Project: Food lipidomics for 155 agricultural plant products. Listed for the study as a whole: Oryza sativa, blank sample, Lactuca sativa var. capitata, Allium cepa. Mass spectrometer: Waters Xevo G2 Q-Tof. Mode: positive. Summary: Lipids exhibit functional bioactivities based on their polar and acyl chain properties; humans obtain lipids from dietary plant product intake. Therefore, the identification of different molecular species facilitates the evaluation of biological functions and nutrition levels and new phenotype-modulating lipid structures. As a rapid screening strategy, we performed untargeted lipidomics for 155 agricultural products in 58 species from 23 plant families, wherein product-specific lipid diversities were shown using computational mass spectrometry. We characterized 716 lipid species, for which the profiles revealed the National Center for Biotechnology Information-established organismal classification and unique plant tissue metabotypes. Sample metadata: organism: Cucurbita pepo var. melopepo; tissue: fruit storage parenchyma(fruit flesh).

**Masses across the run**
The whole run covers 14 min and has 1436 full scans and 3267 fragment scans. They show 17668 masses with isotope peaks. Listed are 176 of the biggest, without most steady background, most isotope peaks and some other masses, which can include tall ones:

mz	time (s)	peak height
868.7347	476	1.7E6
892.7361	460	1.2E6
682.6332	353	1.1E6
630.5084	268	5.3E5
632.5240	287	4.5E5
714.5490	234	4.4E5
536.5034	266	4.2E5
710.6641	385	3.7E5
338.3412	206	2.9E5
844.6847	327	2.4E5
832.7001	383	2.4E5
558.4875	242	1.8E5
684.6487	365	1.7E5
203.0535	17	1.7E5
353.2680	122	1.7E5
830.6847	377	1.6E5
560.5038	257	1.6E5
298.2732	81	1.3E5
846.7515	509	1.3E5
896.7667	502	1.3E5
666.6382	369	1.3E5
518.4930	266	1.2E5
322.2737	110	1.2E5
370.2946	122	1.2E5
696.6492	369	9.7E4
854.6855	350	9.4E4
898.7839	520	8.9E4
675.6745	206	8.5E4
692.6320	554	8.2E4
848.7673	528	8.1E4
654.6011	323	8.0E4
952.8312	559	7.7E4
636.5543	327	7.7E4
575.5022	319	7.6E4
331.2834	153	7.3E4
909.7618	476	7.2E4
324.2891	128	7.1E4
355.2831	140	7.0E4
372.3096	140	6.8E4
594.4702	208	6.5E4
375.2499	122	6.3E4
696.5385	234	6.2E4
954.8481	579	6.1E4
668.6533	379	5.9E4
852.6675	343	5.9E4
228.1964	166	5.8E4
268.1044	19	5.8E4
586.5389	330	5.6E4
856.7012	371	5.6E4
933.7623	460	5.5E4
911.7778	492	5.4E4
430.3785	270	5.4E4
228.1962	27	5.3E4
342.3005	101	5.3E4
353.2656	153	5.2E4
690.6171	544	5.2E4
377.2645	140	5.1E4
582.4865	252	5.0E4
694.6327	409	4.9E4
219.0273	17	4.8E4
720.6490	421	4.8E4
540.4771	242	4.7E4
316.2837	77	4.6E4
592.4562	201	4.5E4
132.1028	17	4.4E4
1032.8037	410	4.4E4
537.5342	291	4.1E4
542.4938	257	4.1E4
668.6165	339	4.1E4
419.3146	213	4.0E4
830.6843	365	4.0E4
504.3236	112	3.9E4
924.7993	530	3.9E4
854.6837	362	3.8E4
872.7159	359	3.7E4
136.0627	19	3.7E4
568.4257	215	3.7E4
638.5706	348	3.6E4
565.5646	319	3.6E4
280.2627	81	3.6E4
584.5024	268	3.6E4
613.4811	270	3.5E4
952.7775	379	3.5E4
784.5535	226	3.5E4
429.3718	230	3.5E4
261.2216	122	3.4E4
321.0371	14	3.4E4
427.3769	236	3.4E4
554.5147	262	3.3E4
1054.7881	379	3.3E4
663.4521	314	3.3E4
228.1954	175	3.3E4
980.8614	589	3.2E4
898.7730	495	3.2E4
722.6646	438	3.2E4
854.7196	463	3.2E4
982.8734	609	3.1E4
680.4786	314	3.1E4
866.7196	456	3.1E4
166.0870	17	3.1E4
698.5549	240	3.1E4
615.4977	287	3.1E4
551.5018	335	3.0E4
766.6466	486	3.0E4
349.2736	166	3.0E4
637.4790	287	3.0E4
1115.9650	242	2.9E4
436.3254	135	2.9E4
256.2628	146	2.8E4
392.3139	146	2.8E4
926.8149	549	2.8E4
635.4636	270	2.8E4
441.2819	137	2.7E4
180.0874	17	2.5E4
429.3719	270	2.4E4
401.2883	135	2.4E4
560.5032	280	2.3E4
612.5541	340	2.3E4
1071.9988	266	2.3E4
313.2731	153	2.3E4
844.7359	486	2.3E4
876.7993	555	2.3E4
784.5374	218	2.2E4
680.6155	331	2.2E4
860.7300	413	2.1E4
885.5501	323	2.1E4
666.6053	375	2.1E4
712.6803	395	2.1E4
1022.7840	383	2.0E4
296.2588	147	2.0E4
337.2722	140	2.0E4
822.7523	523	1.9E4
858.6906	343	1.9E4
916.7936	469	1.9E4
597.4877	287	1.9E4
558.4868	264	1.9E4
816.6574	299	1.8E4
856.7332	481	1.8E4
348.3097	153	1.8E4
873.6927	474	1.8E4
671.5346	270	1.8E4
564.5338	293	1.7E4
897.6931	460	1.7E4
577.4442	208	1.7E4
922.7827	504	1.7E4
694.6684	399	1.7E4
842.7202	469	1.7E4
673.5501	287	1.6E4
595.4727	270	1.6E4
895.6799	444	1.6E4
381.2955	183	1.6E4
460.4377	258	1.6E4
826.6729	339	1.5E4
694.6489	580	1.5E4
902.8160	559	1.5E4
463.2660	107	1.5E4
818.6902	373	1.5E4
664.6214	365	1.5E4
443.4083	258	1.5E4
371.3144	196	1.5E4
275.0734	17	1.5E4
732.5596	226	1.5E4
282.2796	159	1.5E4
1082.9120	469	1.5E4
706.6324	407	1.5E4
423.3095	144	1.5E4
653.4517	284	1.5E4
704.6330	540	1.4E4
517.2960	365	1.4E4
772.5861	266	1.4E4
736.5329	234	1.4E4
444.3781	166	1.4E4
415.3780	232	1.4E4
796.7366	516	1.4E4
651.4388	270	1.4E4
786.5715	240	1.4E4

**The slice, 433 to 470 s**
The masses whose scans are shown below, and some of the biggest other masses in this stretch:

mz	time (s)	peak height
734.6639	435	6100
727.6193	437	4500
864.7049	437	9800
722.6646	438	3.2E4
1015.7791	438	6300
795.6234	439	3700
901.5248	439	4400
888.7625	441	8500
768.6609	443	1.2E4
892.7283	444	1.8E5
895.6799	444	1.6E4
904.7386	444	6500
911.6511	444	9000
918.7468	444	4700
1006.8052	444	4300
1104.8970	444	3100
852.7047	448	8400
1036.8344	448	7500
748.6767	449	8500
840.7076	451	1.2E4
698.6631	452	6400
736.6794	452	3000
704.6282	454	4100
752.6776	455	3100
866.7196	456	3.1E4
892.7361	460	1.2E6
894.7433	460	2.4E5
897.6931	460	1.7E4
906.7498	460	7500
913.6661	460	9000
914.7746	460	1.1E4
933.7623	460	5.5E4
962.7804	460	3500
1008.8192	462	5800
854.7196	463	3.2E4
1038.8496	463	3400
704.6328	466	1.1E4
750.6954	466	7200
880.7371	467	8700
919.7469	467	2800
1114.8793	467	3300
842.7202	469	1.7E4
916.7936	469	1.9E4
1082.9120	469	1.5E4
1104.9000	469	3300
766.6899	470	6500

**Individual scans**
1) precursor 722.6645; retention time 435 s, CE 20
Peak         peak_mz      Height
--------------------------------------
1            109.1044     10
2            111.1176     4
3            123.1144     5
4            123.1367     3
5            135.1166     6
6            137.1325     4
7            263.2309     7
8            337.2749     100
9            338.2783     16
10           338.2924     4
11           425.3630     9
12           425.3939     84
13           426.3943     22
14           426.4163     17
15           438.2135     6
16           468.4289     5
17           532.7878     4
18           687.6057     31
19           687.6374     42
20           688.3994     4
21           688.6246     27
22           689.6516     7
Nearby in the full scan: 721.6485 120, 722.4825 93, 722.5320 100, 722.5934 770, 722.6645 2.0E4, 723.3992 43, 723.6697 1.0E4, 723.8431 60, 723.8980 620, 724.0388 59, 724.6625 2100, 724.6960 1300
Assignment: Composition C45H88NO5+; not identified further. A better scan would help confirm this.

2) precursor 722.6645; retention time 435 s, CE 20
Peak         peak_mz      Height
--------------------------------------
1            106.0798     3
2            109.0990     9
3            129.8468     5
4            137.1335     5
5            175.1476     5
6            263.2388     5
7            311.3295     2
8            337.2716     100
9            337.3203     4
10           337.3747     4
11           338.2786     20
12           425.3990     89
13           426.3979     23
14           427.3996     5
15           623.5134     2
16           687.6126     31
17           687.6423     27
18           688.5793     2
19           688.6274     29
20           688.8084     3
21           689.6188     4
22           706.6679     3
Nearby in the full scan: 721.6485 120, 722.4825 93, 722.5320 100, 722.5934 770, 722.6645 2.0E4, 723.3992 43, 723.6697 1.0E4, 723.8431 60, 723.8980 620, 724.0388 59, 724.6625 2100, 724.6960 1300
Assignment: Composition C45H88NO5+; not identified further. Estimated probability 0.97. Class: Glycerolipids. A better scan would help confirm this.
Peak formulas, by exact mass: 137.1335 = C10H17+ | 175.1476 = C13H19+ | 263.2388 = C18H31O+ | 337.2716 = C21H37O3+ | 425.3990 = C27H53O3+ | 426.3979 = C26H52NO3+ | 688.6274 = C44H82NO4+

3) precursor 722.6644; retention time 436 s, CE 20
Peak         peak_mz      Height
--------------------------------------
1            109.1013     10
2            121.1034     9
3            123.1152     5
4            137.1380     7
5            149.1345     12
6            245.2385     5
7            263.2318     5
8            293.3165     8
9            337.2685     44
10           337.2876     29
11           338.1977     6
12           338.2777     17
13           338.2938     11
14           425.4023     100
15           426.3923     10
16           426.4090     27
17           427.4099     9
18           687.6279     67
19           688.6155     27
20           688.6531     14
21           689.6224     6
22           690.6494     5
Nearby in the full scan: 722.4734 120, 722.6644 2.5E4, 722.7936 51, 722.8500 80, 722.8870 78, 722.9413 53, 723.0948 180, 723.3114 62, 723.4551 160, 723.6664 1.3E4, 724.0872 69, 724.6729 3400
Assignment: Likely formula C45H84O5 ([M+NH4]+, ion C45H88NO5+). Estimated probability 0.84. Class: Glycerolipids.
Peak formulas, by exact mass: 109.1013 = C8H13+ | 337.2876 = C25H37+ | 425.4023 = C27H53O3+ | 426.3923 = C26H52NO3+ | 687.6279 = C45H83O4+

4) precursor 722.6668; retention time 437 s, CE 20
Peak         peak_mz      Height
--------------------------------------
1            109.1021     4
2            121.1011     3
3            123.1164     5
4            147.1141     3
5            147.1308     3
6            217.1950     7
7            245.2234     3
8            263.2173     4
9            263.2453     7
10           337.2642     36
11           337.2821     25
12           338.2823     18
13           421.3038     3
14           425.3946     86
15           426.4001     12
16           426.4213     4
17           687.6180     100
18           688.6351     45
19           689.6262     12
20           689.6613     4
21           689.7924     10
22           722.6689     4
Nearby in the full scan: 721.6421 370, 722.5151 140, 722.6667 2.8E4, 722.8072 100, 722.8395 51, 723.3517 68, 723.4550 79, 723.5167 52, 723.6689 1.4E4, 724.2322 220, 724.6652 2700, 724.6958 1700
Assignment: Composition C45H88NO5+; not identified further.

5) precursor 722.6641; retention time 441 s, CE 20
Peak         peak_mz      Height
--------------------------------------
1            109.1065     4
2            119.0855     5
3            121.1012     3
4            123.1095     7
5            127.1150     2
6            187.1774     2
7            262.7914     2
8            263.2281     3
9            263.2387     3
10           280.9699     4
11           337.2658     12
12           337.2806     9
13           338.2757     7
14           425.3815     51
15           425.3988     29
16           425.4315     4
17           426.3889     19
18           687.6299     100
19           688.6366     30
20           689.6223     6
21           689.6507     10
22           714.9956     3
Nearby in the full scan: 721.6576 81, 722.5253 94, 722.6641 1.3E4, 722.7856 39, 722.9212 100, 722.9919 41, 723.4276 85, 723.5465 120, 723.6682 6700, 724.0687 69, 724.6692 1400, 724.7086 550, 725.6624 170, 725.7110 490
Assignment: Likely formula C45H84O5 ([M+NH4]+, ion C45H88NO5+). Estimated probability 0.90. Class: Glycerolipids.
Peak formulas, by exact mass: 119.0855 = C9H11+ | 425.3988 = C27H53O3+ | 687.6299 = C45H83O4+

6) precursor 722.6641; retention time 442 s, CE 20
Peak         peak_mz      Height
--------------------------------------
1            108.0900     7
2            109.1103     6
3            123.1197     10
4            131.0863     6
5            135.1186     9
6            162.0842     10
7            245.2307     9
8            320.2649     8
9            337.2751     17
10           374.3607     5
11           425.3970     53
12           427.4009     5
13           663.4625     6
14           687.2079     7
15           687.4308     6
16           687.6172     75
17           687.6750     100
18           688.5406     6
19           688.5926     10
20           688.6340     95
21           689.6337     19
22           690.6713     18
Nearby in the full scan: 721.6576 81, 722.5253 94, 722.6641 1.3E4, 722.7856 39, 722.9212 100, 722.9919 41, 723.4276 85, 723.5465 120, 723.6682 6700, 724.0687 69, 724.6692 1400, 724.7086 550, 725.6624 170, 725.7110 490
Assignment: Tentative composition C45H88NO5+.

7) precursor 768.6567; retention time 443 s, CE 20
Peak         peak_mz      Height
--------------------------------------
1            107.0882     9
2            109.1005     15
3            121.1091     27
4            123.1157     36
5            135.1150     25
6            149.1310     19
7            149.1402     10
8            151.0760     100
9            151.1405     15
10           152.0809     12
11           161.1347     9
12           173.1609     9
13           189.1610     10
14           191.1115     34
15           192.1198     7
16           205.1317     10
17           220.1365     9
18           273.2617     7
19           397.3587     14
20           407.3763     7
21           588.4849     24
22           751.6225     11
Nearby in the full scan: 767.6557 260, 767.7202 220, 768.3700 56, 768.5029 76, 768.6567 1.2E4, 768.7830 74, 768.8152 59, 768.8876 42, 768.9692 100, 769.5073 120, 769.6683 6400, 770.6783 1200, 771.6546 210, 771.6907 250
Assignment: Likely formula C53H82O2 ([M+NH4]+, ion C53H86NO2+). Estimated probability 0.84. Class: Prenol lipids. A better scan would help confirm this.
Ranked candidates for C53H82O2 [M+NH4]+: plastochromanol 8, CC(C)=CCCC(C)=CCCC(C)=CCCC(C)=CCCC(C)=CCCC(C)=CCCC(C)=CCCC(C)=CCCC1(C)CCc2cc(O)c(C)c(C)c2O1 (23%) | plastoquinol-9, CC(C)=CCCC(C)=CCCC(C)=CCCC(C)=CCCC(C)=CCCC(C)=CCCC(C)=CCCC(C)=CCCC(C)=CCc1cc(O)c(C)c(C)c1O (10%) | something else (67%)
Peak formulas, by exact mass: 109.1005 = C8H13+ | 123.1157 = C9H15+ | 149.1310 = C11H17+ | 151.0760 = C9H11O2+

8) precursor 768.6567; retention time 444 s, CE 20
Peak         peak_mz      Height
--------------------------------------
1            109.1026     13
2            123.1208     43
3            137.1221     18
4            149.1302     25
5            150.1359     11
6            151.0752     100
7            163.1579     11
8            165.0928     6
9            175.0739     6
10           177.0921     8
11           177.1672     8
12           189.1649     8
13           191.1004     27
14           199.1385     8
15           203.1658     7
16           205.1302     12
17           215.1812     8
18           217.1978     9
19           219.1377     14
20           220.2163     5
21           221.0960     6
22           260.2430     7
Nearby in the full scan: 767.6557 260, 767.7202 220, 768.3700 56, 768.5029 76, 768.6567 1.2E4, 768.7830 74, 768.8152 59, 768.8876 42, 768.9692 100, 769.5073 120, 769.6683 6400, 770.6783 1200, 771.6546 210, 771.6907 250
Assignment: Tentative composition C53H86NO2+. A better scan would help confirm this. Much of the strong signal is not assigned to this ion.

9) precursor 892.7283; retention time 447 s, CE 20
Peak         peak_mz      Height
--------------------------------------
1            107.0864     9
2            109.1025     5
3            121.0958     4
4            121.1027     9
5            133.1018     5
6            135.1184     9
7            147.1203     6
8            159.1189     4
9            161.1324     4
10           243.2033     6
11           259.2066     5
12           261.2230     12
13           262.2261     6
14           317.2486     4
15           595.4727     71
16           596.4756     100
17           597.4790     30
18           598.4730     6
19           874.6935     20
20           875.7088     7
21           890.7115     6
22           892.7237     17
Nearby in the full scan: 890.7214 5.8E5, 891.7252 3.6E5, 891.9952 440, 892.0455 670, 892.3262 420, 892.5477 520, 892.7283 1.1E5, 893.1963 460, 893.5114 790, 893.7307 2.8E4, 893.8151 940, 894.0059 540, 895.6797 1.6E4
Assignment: Likely formula C57H94O6 ([M+NH4]+, ion C57H98NO6+). Estimated probability 0.91. Class: Glycerolipids. A better scan would help confirm this.
Peak formulas, by exact mass: 107.0864 = C8H11+ | 109.1025 = C8H13+ | 121.1027 = C9H13+ | 133.1018 = C10H13+ | 135.1184 = C10H15+ | 259.2066 = C18H27O+ | 261.2230 = C18H29O+ | 595.4727 = C39H63O4+ | 875.7088 = C57H95O6+

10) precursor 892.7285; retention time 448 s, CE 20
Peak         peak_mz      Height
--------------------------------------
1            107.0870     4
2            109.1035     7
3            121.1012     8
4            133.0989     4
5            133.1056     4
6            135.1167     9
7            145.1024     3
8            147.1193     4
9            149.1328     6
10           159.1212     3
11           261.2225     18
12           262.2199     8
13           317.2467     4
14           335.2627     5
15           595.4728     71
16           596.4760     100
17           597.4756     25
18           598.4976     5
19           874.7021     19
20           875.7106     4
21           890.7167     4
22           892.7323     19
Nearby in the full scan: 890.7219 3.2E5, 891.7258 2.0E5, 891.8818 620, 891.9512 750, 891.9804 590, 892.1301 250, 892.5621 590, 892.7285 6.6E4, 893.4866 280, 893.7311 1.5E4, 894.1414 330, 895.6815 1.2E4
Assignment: Composition C57H98NO6+; not identified further. Estimated probability 0.95. Class: Glycerolipids. A better scan would help confirm this.
Peak formulas, by exact mass: 107.0870 = C8H11+ | 121.1012 = C9H13+ | 135.1167 = C10H15+ | 149.1328 = C11H17+ | 261.2225 = C18H29O+ | 317.2467 = C21H33O2+ | 595.4728 = C39H63O4+ | 892.7323 = C57H98NO6+ precursor

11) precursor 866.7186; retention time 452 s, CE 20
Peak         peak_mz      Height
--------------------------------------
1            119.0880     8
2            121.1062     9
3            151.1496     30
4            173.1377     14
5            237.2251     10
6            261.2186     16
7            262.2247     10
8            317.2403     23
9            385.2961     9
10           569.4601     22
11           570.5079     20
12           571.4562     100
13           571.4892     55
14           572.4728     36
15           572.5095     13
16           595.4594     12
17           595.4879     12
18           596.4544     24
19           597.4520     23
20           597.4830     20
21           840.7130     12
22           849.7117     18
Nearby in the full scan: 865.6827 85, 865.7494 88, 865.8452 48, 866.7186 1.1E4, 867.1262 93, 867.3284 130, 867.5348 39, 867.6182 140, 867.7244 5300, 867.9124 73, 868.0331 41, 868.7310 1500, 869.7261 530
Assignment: Tentative composition C55H96NO6+. Estimated probability 0.81. Class: Glycerolipids.
Peak formulas, by exact mass: 151.1496 = C11H19+ | 385.2961 = C22H41O5+ | 569.4601 = C37H61O4+ | 570.5079 = C34H68NO5+ | 571.4892 = C34H67O6+ | 572.4728 = C36H62NO4+ | 572.5095 = C37H66NO3+ | 595.4879 = C36H67O6+ | 597.4520 = C38H61O5+ | 597.4830 = C39H65O4+ | 840.7130 = C53H94NO6+

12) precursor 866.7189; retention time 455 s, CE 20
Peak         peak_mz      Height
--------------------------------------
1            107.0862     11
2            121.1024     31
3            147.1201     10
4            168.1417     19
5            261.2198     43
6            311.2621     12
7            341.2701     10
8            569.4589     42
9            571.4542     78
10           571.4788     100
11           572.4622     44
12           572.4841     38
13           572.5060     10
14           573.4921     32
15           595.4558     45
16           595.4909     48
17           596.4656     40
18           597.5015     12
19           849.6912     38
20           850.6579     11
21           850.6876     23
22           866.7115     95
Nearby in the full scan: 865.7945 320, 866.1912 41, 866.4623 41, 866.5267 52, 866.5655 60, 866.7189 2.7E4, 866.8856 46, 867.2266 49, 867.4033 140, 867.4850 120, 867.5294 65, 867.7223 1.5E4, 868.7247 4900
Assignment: Losses from the precursor: NH3 to 849.6912. Low-mass fragments fit 121.1024 C9H13+, 107.0862 C8H11+. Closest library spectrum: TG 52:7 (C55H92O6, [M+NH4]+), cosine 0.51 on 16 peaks; too weak to name it.

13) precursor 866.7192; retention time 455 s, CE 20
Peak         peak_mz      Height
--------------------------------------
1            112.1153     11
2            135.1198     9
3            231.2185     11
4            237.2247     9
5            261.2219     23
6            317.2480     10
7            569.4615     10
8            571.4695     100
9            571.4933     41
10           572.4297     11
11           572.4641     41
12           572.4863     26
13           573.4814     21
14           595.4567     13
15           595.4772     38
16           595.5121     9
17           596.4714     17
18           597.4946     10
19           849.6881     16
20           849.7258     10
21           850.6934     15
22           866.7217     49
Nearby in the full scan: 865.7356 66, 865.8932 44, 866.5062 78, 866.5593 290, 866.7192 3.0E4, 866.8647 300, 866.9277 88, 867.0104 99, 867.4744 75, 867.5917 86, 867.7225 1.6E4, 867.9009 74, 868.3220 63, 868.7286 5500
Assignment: Composition C55H96NO6+; not identified further. Estimated probability 0.97. Class: Glycerolipids. A better scan would help confirm this.
Peak formulas, by exact mass: 261.2219 = C18H29O+ | 317.2480 = C21H33O2+ | 569.4615 = C37H61O4+ | 571.4695 = C37H63O4+ | 571.4933 = C34H67O6+ | 572.4297 = C35H58NO5+ | 572.4641 = C36H62NO4+ | 572.4863 = C33H66NO6+ | 595.4772 = C39H63O4+ | 595.5121 = C40H67O3+ | 596.4714 = C38H62NO4+ | 850.6934 = C54H92NO6+ | 866.7217 = C55H96NO6+ precursor

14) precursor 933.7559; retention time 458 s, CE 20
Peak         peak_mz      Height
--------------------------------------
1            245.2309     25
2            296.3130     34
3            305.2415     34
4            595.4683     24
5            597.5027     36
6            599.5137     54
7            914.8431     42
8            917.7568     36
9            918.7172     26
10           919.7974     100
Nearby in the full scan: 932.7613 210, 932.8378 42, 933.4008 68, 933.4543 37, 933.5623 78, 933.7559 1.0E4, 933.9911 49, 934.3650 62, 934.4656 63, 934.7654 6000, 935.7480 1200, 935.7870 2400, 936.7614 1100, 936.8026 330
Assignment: Tentative composition C59H101N2O6+. This ion alone may not settle the call. Much of the strong signal is not assigned to this ion.

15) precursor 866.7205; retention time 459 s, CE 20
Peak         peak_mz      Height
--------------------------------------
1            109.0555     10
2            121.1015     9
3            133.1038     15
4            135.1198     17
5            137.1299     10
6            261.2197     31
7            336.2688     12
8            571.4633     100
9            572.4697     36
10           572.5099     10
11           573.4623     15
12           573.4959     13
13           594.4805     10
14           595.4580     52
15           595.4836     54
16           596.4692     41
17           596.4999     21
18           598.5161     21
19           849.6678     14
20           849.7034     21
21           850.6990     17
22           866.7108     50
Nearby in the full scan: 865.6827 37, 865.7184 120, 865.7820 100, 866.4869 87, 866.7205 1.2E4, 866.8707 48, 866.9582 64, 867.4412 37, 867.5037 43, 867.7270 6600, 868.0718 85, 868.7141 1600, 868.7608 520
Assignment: Losses from the precursor: NH3 to 849.7034. Low-mass fragments fit 121.1015 C9H13+. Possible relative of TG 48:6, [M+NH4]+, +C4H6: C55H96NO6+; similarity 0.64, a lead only.

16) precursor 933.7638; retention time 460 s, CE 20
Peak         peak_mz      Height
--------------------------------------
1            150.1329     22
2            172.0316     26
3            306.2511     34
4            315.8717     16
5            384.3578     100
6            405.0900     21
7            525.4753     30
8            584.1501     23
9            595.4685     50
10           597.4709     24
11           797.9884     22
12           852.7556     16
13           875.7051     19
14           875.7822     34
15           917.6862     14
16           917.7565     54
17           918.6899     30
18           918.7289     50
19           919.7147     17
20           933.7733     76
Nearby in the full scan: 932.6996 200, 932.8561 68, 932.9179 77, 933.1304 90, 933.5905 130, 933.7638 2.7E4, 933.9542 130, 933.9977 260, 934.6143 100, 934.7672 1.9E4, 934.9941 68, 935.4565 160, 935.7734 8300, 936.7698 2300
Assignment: Composition C59H101N2O6+; not identified further. This ion alone may not settle the call.

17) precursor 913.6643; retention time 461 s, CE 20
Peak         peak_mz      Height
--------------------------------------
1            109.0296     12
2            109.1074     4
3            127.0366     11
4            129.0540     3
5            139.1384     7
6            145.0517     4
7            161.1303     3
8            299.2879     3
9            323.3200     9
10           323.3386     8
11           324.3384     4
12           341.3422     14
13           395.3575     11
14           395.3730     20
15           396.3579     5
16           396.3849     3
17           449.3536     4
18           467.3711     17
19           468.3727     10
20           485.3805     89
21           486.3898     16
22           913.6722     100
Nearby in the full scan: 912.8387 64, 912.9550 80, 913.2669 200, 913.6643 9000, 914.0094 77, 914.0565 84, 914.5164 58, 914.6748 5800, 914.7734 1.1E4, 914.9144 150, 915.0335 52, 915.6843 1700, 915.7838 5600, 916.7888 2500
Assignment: Tentative composition C57H94KO6+.
Peak formulas, by exact mass: 109.0296 = C6H5O2+ | 341.3422 = C22H45O2+ | 449.3536 = C30H50K+ | 913.6722 = C57H94KO6+ precursor

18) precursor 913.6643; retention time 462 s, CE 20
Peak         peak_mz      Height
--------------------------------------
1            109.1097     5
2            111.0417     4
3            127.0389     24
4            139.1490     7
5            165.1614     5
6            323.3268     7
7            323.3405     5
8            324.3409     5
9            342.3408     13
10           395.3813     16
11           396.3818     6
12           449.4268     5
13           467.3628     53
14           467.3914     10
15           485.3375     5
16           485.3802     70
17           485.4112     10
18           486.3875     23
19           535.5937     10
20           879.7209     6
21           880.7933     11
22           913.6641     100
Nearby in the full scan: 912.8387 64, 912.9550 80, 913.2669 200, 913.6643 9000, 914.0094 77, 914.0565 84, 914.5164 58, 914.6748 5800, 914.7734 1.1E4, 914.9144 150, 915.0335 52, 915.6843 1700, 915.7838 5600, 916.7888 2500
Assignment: Tentative composition C57H94KO6+.
Peak formulas, by exact mass: 127.0389 = C6H7O3+ | 139.1490 = C10H19+ | 467.3914 = C32H51O2+ | 913.6641 = C57H94KO6+ precursor

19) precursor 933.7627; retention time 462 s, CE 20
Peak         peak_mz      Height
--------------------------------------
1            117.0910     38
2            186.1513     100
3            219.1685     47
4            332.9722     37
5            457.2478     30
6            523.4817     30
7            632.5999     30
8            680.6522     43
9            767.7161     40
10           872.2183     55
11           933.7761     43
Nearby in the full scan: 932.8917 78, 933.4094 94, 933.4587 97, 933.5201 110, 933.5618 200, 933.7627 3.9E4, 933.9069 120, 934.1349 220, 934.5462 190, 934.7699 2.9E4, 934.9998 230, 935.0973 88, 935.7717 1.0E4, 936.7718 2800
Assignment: Composition C59H101N2O6+; not identified further. This ion alone may not settle the call. Estimated probability 0.93.
Peak formulas, by exact mass: 117.0910 = C6H13O2+ | 219.1685 = C10H23N2O3+ | 457.2478 = C29H33N2O3+ | 523.4817 = C32H63N2O3+ | 632.5999 = C41H78NO3+ | 680.6522 = C43H86NO4+ | 933.7761 = C59H101N2O6+ precursor

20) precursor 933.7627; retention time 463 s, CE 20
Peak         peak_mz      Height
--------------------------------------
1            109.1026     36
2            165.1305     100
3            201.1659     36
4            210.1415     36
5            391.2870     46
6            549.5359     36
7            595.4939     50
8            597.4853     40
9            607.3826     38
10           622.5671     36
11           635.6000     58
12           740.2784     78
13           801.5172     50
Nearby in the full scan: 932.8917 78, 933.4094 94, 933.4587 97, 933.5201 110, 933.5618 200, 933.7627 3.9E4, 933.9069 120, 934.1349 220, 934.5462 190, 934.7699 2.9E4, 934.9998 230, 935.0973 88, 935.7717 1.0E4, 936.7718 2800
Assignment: Tentative composition C59H101N2O6+. This ion alone may not settle the call. Estimated probability 0.90.
Peak formulas, by exact mass: 109.1026 = C8H13+ | 595.4939 = C36H67O6+ | 635.6000 = C41H79O4+

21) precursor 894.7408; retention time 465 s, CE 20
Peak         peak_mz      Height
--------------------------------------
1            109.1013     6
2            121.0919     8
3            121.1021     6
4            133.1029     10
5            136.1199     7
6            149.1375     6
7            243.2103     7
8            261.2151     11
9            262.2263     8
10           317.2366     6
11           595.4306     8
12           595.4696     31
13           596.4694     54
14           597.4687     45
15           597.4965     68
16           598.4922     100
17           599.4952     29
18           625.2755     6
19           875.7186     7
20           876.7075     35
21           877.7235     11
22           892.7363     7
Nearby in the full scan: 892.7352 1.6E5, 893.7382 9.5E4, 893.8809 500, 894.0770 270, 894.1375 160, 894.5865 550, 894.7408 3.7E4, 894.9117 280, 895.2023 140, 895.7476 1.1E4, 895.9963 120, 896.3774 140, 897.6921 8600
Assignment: Tentative composition C57H98NO6+. Estimated probability 0.80. Class: Glycerolipids. The selected precursor is its M+2 isotope peak.

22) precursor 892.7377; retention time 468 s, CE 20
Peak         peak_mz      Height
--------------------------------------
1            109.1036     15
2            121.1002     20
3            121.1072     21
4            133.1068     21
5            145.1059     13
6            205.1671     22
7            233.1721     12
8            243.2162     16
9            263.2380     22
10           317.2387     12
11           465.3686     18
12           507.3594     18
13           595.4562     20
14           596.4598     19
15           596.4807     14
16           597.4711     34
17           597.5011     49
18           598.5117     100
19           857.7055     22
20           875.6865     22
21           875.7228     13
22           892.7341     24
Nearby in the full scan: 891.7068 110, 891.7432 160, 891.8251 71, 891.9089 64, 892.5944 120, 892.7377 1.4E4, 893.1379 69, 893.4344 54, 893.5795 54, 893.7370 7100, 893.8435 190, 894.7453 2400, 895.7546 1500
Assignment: Elutes with scan 17, and together they fit one molecule, C57H94O6, as [M+K]+ there and [M+NH4]+ here. That would make the ion C57H98NO6+.
Peak formulas, by exact mass: 121.1002 = C9H13+ | 263.2380 = C18H31O+ | 465.3686 = C32H49O2+ | 857.7055 = C57H93O5+ | 892.7341 = C57H98NO6+ precursor

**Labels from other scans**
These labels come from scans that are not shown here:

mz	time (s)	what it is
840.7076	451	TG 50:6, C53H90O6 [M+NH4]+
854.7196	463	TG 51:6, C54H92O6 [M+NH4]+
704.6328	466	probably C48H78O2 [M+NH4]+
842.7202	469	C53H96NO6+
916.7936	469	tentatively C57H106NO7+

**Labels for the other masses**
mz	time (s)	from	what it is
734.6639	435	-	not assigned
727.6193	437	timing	probably [M+Na]+ of the molecule that gives 722.6646 (C45H84O5)
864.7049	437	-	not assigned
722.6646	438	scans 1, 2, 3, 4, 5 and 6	probably C45H84O5 [M+NH4]+
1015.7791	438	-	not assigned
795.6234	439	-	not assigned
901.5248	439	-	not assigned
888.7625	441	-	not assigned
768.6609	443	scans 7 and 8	probably C53H82O2 [M+NH4]+
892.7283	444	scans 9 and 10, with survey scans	probably an isotope peak of 890.7216, and not the ion that its scan alone suggests
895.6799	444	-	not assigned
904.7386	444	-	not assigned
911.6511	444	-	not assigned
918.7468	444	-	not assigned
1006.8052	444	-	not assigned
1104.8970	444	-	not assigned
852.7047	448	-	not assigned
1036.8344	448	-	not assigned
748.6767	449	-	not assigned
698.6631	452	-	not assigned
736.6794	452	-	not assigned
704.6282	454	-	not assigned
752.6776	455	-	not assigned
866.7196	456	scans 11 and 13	tentatively C55H96NO6+
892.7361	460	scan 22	tentatively C57H98NO6+, which with 897.6931 and 913.6661 fits [M+NH4]+ of C57H94O6
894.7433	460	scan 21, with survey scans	probably an isotope peak of 892.7361
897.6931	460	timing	probably [M+Na]+ of the molecule that gives 892.7361 (tentatively C57H94O6)
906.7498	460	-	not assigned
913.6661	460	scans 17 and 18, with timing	probably [M+K]+ of the molecule that gives 892.7361 (tentatively C57H94O6)
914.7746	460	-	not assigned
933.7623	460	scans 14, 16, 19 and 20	tentatively C59H101N2O6+ (the spectrum may be mixed)
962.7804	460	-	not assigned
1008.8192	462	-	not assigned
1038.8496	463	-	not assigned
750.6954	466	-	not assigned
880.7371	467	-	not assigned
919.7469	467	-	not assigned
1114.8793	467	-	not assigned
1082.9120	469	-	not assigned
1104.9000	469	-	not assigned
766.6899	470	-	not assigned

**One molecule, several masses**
- At 438 s, 2 masses probably come from one molecule, C45H84O5: 722.6646 [M+NH4]+ and 727.6193 [M+Na]+.
- At 460 s, 3 masses probably come from one molecule, C57H94O6: 892.7361 [M+NH4]+, 897.6931 [M+Na]+ and 913.6661 [M+K]+.